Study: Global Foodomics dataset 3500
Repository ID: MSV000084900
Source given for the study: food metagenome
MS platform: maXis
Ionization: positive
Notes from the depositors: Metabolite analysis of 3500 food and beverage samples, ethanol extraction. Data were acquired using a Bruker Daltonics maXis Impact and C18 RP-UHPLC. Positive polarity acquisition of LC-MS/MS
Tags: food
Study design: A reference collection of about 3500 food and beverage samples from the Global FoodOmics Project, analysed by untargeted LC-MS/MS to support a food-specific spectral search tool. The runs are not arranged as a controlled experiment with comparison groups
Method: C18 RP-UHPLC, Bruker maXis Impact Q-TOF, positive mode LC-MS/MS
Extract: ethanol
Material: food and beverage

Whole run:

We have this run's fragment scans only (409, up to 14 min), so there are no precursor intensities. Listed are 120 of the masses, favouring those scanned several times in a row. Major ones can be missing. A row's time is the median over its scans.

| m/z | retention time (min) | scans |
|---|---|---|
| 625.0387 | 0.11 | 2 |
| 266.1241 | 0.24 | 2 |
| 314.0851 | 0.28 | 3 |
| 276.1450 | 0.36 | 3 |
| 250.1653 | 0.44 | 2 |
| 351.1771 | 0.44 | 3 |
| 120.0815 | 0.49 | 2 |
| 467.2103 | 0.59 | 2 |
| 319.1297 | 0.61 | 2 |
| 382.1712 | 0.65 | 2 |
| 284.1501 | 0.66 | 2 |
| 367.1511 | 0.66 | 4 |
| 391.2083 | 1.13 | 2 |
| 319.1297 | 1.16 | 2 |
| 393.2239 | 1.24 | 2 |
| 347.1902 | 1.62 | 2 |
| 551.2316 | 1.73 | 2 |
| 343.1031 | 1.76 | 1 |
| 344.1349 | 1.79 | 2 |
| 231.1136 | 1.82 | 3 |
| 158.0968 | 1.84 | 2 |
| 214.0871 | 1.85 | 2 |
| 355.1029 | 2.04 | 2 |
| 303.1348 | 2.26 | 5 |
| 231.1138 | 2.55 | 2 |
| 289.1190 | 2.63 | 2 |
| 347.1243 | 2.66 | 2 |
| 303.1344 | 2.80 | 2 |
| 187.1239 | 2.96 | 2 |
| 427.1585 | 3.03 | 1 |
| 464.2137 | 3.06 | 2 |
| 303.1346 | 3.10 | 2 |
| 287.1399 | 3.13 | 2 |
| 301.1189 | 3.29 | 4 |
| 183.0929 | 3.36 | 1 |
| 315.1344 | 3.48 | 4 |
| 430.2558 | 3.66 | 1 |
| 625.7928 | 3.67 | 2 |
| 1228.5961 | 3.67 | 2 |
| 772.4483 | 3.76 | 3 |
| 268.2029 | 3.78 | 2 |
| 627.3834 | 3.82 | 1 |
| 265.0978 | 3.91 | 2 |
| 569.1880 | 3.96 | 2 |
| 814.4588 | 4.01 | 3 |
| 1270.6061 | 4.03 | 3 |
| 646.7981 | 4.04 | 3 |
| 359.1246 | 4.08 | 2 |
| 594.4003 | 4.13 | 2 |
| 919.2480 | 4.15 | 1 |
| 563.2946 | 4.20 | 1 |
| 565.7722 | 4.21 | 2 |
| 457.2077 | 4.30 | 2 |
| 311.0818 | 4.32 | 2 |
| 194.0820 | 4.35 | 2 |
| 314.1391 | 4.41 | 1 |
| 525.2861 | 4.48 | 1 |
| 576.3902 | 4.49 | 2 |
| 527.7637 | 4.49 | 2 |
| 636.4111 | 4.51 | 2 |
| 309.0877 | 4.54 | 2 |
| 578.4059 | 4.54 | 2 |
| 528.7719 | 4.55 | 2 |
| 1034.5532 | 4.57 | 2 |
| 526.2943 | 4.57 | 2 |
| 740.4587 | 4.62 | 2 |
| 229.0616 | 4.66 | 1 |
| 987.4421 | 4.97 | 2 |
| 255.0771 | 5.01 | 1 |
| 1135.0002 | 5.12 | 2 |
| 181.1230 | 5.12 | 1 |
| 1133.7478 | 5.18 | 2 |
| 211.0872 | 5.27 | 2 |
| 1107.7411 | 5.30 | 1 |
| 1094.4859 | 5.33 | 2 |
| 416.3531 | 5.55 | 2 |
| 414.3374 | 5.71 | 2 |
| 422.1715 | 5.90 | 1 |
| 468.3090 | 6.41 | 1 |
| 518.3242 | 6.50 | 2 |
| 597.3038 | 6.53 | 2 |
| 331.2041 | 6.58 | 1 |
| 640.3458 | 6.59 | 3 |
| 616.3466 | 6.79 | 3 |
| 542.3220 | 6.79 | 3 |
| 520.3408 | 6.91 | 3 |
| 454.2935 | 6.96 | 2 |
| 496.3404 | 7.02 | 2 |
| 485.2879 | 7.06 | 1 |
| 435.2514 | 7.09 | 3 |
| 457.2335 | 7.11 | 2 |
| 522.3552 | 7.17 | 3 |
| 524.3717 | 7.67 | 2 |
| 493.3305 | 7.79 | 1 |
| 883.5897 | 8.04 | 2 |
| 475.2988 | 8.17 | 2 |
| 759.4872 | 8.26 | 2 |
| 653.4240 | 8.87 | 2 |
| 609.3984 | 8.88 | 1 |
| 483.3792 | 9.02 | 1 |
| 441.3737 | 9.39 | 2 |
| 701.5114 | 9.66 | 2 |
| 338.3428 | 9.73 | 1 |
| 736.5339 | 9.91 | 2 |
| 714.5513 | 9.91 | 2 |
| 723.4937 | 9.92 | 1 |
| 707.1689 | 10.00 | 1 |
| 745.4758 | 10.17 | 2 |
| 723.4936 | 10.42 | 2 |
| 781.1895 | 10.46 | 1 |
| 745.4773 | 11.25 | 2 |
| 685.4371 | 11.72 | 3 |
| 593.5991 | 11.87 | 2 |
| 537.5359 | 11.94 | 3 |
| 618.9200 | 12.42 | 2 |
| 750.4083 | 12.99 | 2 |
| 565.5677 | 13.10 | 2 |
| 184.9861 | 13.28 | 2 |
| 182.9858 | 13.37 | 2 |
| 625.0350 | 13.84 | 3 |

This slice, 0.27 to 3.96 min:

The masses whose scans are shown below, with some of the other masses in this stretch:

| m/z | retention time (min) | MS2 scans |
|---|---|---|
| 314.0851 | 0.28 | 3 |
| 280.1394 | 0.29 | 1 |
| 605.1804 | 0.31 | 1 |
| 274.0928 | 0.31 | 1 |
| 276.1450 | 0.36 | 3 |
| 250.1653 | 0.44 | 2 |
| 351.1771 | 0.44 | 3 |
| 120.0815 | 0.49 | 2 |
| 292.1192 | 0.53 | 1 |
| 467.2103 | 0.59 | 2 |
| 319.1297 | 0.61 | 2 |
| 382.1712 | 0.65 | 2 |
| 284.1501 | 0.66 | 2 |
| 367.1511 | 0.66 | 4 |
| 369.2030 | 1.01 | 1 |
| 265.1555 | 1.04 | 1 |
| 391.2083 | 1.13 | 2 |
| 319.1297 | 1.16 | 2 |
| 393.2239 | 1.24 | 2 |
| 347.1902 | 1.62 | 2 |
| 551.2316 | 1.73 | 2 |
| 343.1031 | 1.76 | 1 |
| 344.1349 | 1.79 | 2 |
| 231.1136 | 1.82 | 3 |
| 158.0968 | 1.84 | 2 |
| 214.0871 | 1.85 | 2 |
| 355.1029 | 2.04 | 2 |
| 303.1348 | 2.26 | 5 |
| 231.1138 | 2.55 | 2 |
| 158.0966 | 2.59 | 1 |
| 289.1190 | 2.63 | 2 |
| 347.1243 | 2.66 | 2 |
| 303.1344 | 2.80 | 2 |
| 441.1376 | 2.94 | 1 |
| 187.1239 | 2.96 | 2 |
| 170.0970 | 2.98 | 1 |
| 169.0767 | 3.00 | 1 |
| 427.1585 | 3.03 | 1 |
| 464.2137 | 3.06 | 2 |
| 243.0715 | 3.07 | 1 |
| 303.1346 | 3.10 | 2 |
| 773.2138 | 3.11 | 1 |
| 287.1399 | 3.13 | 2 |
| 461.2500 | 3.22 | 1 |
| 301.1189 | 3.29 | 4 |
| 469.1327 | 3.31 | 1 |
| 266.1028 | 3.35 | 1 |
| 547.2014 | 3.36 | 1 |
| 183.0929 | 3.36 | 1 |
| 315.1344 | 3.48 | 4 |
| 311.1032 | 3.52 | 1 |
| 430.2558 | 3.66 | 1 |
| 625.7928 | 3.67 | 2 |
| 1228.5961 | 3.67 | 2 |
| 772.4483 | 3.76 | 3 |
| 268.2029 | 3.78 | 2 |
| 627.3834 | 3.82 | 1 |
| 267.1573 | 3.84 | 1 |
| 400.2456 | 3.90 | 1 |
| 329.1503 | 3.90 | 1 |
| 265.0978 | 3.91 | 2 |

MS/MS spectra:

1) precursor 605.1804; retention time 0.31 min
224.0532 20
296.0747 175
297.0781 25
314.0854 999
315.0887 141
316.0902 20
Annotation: Composition C22H34N2NaO16+; not identified further. (p = 0.96)

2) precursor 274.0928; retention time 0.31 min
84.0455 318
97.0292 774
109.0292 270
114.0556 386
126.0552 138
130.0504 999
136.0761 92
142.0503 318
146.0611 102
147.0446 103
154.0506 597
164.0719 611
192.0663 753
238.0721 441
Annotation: Ion formula probably C11H16NO7+. (p = 0.80)

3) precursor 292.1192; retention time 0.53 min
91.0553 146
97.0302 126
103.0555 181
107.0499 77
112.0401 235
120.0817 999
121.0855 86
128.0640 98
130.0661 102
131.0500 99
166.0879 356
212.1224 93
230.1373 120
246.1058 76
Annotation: Fragments: 120.0817 C8H10N+, 112.0401 C5H6NO2+, 103.0555 C8H7+. Ion C15H18NO5+, likely [M+H]+ of C15H17NO5; structure open. (p = 0.75)

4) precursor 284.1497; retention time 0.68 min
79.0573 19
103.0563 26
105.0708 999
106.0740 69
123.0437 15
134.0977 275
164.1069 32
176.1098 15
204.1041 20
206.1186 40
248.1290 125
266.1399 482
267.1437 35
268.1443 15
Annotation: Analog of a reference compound (OCC(O)C(O)C(O)CNCCc1ccccc1); mass difference +27.9949, +CO. Ion C14H22NO5+, neutral C14H21NO5.

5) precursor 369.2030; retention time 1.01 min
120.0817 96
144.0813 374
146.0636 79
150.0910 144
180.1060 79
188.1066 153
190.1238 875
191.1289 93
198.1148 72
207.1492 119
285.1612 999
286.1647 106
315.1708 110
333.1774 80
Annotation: Ion C18H29N2O6+, likely [M+H]+ of C18H28N2O6; structure open. (p = 0.94).
Possible structures for C18H28N2O6 [M+H]+ (probability): O=C(Cc1ccccc1)NCCCCNCC(=O)C(O)C(O)C(O)CO (in silico) 0.19; something else 0.81

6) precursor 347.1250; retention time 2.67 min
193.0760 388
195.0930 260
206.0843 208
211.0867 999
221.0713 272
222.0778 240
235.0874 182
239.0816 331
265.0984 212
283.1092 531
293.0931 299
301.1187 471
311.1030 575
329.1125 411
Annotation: Ion C17H19N2O6+, likely [M+H]+ of C17H18N2O6; structure open. (p = 0.99).
Possible structures for C17H18N2O6 [M+H]+ (probability): O=C(O)c1cc2c([nH]c3ccccc32)c(C(O)CC(O)C(O)CO)n1 (in silico) 0.14; something else 0.86

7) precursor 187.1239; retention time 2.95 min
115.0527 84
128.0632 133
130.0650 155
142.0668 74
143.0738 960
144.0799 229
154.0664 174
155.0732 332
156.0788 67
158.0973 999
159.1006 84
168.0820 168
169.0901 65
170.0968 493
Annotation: [M+H]+ of C12H14N2; best candidate, uncertain: Tetrahydroharman, CC1NCCc2c1[nH]c1ccccc21. (p = 0.63).
Possible structures for C12H14N2 [M+H]+ (probability): Tetrahydroharman, CC1NCCc2c1[nH]c1ccccc21 0.63; 1-methyl-2,3,4,5-tetrahydro-1H-pyrido[4,3-b]indole, CC1NCCc2[nH]c3ccccc3c21 0.06; something else 0.31

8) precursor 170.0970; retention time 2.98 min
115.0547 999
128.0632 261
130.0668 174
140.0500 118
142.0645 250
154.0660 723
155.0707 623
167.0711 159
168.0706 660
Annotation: Elutes with scan 7, and together they fit one molecule, C12H14N2, as [M+H]+ there and [M+H-NH3]+ here. That would make the ion C12H12N+.

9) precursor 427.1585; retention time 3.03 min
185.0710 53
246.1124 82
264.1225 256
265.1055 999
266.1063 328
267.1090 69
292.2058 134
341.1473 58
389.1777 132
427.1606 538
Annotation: Ion formula probably C18H28NaO10+. (p = 0.70)

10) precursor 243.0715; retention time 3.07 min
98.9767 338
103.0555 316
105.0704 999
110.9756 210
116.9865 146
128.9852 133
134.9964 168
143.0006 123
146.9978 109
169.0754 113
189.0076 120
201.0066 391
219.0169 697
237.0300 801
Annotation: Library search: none. No confident formula. Fragments with one fitting formula: 103.0555 C8H7+.

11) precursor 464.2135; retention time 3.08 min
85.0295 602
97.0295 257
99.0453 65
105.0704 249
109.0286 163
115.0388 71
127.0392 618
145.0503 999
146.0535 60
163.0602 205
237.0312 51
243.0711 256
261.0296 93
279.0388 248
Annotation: [M+NH4]+ of C20H30O11; a weak lead is OCC1OC(OCC2OC(OCCc3ccccc3)C(O)C(O)C2O)C(O)C(O)C1O or something close to it. (p = 0.52).
Possible structures for C20H30O11 [M+NH4]+ (probability): OCC1OC(OCC2OC(OCCc3ccccc3)C(O)C(O)C2O)C(O)C(O)C1O 0.26; Phenethyl sophoroside, OCC1OC(OC2C(OCCc3ccccc3)OC(CO)C(O)C2O)C(O)C(O)C1O 0.05; CC(OC1OC(COC2OC(CO)C(O)C(O)C2O)C(O)C(O)C1O)c1ccccc1 0.03; something else 0.66

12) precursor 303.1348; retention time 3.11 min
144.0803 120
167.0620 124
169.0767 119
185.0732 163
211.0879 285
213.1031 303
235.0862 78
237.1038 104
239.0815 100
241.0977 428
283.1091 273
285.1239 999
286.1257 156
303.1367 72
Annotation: Assigned ions: 285.1239 C16H17N2O3+, 241.0977 C14H13N2O2+, 213.1031 C13H13N2O+, 211.0879 C13H11N2O+, 169.0767 C11H9N2+, 167.0620 C11H7N2+. Ion C16H19N2O4+, likely [M+H]+ of C16H18N2O4; structure open. (p = 0.90)

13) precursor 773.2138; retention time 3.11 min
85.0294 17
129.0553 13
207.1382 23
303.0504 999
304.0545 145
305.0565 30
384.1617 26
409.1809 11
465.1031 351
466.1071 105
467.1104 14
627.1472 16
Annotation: [M+H]+ of C33H40O21; a weak lead is CC1OC(OCC2OC(Oc3cc(O)c4c(=O)c(OC5OC(CO)C(O)C(O)C5O)c(-c5ccc(O)c(O)c5)oc4c3)C(O)C(O)C2O)C(O)C(O)C1O or something close to it. (p = 0.53) Class: Flavonoids.

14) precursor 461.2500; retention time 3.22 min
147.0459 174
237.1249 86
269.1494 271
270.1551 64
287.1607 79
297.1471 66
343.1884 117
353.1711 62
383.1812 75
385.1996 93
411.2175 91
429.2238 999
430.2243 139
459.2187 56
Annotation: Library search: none. Candidate ion formulas, none certain: C21H37N2O9+, score 0.25. Losses from the precursor: CH4O to 429.2238.

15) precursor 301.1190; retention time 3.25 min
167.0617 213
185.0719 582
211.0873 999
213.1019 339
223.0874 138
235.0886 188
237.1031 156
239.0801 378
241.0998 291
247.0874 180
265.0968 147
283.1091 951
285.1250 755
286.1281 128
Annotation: Fragment formulas: 283.1091 C16H15N2O3+, 235.0886 C15H11N2O+, 213.1019 C13H13N2O+, 211.0873 C13H11N2O+, 185.0719 C11H9N2O+, 167.0617 C11H7N2+. [M+H]+ of C16H16N2O4; best candidate, uncertain: 3,4,5-trihydroxy-1-(9H-pyrido[3,4-b]indol-1-yl)pentan-1-one, O=C(CC(O)C(O)CO)c1nccc2c1[nH]c1ccccc12. (p = 0.50).
Possible structures for C16H16N2O4 [M+H]+ (probability): 3,4,5-trihydroxy-1-(9H-pyrido[3,4-b]indol-1-yl)pentan-1-one, O=C(CC(O)C(O)CO)c1nccc2c1[nH]c1ccccc12 0.50; something else 0.50

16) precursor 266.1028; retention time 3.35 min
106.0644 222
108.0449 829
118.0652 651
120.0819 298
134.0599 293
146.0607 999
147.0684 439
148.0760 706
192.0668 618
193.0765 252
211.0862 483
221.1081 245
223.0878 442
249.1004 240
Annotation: Ion C13H16NO5+, likely [M+H]+ of C13H15NO5; structure open. (p = 0.88)

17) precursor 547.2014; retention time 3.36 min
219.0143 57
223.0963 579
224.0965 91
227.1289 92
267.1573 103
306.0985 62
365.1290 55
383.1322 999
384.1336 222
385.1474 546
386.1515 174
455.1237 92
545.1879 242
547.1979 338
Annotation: Assigned product ions: 385.1474 C16H26NaO9+, 383.1322 C16H24NaO9+, 267.1573 C13H24NaO4+, 227.1289 C12H19O4+, 223.0963 C12H15O4+, 219.0143 C7H7O8+. Ion C22H36NaO14+, likely [M+Na]+ of C22H36O14; structure open. (p = 0.90)

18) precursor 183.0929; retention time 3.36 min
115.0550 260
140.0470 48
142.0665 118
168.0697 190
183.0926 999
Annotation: Composition C12H11N2+; not identified further. (p = 1.00)

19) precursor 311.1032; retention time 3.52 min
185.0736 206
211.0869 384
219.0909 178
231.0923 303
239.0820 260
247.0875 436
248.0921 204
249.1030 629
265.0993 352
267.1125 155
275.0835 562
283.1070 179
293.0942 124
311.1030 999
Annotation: Reads as metal adduct ion. (p = 0.69)

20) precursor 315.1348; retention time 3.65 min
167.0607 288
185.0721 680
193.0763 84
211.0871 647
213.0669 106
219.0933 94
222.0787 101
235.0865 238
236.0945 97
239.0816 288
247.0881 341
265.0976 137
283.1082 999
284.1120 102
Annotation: Peaks explained: 283.1082 C16H15N2O3+, 247.0881 C16H11N2O+, 211.0871 C13H11N2O+, 185.0721 C11H9N2O+. Ion C17H19N2O4+, likely [M+H]+ of C17H18N2O4; structure open. (p = 0.99).
Possible structures for C17H18N2O4 [M+H]+ (probability): COC(CC(=O)c1nccc2c1[nH]c1ccccc12)C(O)CO (in silico) 0.13; something else 0.87

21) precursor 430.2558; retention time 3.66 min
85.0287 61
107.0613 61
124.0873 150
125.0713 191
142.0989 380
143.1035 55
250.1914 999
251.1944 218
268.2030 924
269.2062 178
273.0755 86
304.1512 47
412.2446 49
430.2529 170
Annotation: Ion C20H36N3O7+, likely [M+H]+ of C20H35N3O7; structure open. (p = 0.97).
Possible structures for C20H35N3O7 [M+H]+ (probability): CCCCCCCC(=O)NC(COC1OC(CO)C(O)C(O)C1O)Cc1cnc[nH]1 (in silico) 0.22; something else 0.78

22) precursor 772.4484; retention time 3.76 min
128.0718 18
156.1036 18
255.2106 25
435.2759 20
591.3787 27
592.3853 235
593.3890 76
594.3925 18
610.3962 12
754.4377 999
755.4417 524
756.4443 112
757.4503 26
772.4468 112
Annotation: Ion C39H66NO14+, likely [M+H]+ of C39H65NO14; structure open. (p = 0.81) Class: Steroids and steroid derivatives.

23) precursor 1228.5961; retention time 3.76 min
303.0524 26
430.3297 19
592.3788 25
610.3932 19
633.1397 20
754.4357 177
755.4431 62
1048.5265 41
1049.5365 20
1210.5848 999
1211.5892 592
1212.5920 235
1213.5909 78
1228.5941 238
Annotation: Ion C56H94NO28+, likely [M+H]+ of C56H93NO28; structure open. (p = 0.75) Class: Steroids and steroid derivatives.

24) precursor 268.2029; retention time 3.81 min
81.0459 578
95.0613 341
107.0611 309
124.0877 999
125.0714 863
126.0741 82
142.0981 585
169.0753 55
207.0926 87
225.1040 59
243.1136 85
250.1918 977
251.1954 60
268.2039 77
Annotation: Fragments: 250.1918 C14H24N3O+, 142.0981 C6H12N3O+, 125.0714 C6H9N2O+, 124.0877 C6H10N3+. [M+H]+ of C14H25N3O2; best candidate, uncertain: CCCCCCCC(=O)NC(CO)Cc1cnc[nH]1. (p = 0.64).
Possible structures for C14H25N3O2 [M+H]+ (probability): CCCCCCCC(=O)NC(CO)Cc1cnc[nH]1 0.64; something else 0.36

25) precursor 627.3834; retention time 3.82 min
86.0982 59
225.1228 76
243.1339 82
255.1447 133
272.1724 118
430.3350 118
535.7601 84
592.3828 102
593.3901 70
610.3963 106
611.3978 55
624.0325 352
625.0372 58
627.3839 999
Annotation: Ion formula probably C28H51N8O8+. A better scan would help confirm this.

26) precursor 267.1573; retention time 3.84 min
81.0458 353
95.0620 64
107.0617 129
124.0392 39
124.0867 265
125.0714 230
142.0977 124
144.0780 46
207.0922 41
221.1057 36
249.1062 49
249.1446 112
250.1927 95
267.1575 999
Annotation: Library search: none. Candidate ion formulas, none certain: C11H19N6O2+, score 0.13. Fragments with one fitting formula: 142.0977 C6H12N3O+, 124.0867 C6H10N3+, 81.0458 C4H5N2+.

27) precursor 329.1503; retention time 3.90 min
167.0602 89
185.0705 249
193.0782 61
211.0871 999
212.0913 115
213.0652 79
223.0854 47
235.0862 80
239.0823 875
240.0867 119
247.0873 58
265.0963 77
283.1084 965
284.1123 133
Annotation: Ion C18H21N2O4+, likely [M+H]+ of C18H20N2O4; structure open. (p = 1.00). Class: Harmala alkaloids.
Possible structures for C18H20N2O4 [M+H]+ (probability): CCOC(CC(=O)c1nccc2c1[nH]c1ccccc12)C(O)CO (in silico) 0.12; something else 0.88

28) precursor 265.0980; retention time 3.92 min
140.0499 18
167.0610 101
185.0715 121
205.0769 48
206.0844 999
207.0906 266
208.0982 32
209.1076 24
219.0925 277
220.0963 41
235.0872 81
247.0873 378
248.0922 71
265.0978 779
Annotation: [M+H]+ of C16H12N2O2, probably Perlolyrine, OCc1ccc(-c2nccc3c2[nH]c2ccccc23)o1. (p = 0.74).
Possible structures for C16H12N2O2 [M+H]+ (probability): Perlolyrine, OCc1ccc(-c2nccc3c2[nH]c2ccccc23)o1 0.74; something else 0.26

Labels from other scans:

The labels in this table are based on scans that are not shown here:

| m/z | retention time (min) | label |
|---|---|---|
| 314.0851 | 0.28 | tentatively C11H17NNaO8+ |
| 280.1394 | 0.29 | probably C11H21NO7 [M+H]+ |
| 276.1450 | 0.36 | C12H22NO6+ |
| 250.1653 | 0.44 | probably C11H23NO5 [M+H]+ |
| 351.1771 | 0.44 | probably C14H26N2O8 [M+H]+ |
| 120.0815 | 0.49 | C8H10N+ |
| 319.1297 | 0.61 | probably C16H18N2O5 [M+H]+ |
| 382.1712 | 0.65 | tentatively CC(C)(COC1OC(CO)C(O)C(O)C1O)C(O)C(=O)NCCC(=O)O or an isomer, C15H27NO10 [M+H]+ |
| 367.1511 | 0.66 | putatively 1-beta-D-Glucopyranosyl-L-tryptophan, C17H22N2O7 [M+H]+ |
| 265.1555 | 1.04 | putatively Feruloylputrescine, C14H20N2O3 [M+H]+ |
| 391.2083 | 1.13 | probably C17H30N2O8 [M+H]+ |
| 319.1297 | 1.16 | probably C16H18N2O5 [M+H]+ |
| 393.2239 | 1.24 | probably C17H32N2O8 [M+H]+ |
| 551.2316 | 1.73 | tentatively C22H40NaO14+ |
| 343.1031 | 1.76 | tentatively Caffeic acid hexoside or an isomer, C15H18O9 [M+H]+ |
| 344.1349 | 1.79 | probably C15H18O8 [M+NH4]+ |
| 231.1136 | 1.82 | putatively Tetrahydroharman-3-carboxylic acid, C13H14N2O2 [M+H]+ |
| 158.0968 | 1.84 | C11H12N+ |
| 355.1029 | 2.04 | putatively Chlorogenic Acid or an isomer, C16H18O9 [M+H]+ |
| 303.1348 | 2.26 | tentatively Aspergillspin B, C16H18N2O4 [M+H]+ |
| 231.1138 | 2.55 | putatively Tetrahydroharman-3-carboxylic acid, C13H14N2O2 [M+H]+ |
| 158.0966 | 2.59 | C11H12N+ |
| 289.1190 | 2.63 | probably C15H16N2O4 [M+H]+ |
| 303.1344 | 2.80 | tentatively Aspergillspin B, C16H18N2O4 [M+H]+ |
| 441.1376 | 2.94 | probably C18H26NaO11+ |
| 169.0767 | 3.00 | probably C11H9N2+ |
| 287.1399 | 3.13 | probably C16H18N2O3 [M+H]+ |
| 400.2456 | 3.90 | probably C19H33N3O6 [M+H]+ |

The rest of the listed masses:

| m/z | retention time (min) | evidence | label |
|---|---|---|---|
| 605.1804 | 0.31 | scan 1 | C22H34N2NaO16+ |
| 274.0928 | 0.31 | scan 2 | tentatively C11H16NO7+ |
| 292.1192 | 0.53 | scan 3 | probably C15H17NO5 [M+H]+ |
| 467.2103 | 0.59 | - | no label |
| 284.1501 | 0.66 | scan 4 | C14H22NO5+ |
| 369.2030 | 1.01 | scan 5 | probably C18H28N2O6 [M+H]+ |
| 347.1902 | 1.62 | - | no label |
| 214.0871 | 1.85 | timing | probably [M+H-NH3]+ of the molecule that gives 231.1136 (putatively Tetrahydroharman-3-carboxylic acid) |
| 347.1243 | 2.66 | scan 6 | probably C17H18N2O6 [M+H]+ |
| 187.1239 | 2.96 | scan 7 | tentatively Tetrahydroharman, C12H14N2 [M+H]+ |
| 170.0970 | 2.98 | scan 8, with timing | probably [M+H-NH3]+ of the molecule that gives 187.1239 (tentatively Tetrahydroharman) |
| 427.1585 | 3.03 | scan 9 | tentatively C18H28NaO10+ |
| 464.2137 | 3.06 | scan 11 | tentatively OCC1OC(OCC2OC(OCCc3ccccc3)C(O)C(O)C2O)C(O)C(O)C1O or an isomer, C20H30O11 [M+NH4]+ |
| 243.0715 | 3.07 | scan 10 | no label |
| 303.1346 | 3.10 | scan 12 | probably C16H18N2O4 [M+H]+ |
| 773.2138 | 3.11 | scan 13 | tentatively CC1OC(OCC2OC(Oc3cc(O)c4c(=O)c(OC5OC(CO)C(O)C(O)C5O)c(-c5ccc(O)c(O)c5)oc4c3)C(O)C(O)C2O)C(O)C(O)C1O or an isomer, C33H40O21 [M+H]+ |
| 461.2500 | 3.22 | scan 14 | no label |
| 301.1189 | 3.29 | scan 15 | tentatively 3,4,5-trihydroxy-1-(9H-pyrido[3,4-b]indol-1-yl)pentan-1-one, C16H16N2O4 [M+H]+ |
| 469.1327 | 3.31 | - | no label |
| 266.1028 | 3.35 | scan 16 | probably C13H15NO5 [M+H]+ |
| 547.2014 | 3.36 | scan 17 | probably C22H36O14 [M+Na]+ |
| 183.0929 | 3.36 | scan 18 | C12H11N2+ |
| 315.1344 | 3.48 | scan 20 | probably C17H18N2O4 [M+H]+ |
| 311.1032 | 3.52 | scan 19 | probably a metal adduct ion |
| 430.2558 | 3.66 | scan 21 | probably C20H35N3O7 [M+H]+ |
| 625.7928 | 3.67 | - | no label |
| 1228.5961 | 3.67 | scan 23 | probably C56H93NO28 [M+H]+ |
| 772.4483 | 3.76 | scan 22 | probably C39H65NO14 [M+H]+ |
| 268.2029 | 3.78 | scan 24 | tentatively CCCCCCCC(=O)NC(CO)Cc1cnc[nH]1, C14H25N3O2 [M+H]+ |
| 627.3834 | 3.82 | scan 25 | tentatively C28H51N8O8+ |
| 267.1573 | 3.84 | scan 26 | no label |
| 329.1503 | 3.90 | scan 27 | probably C18H20N2O4 [M+H]+ |
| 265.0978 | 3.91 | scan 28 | likely Perlolyrine, C16H12N2O2 [M+H]+ |

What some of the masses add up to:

- At 1.82 min, 2 masses probably come from one molecule, putatively Tetrahydroharman-3-carboxylic acid (C13H14N2O2): 231.1136 [M+H]+ and 214.0871 [M+H-NH3]+.
- At 2.96 min, 2 masses probably come from one molecule, tentatively Tetrahydroharman (C12H14N2): 187.1239 [M+H]+ and 170.0970 [M+H-NH3]+.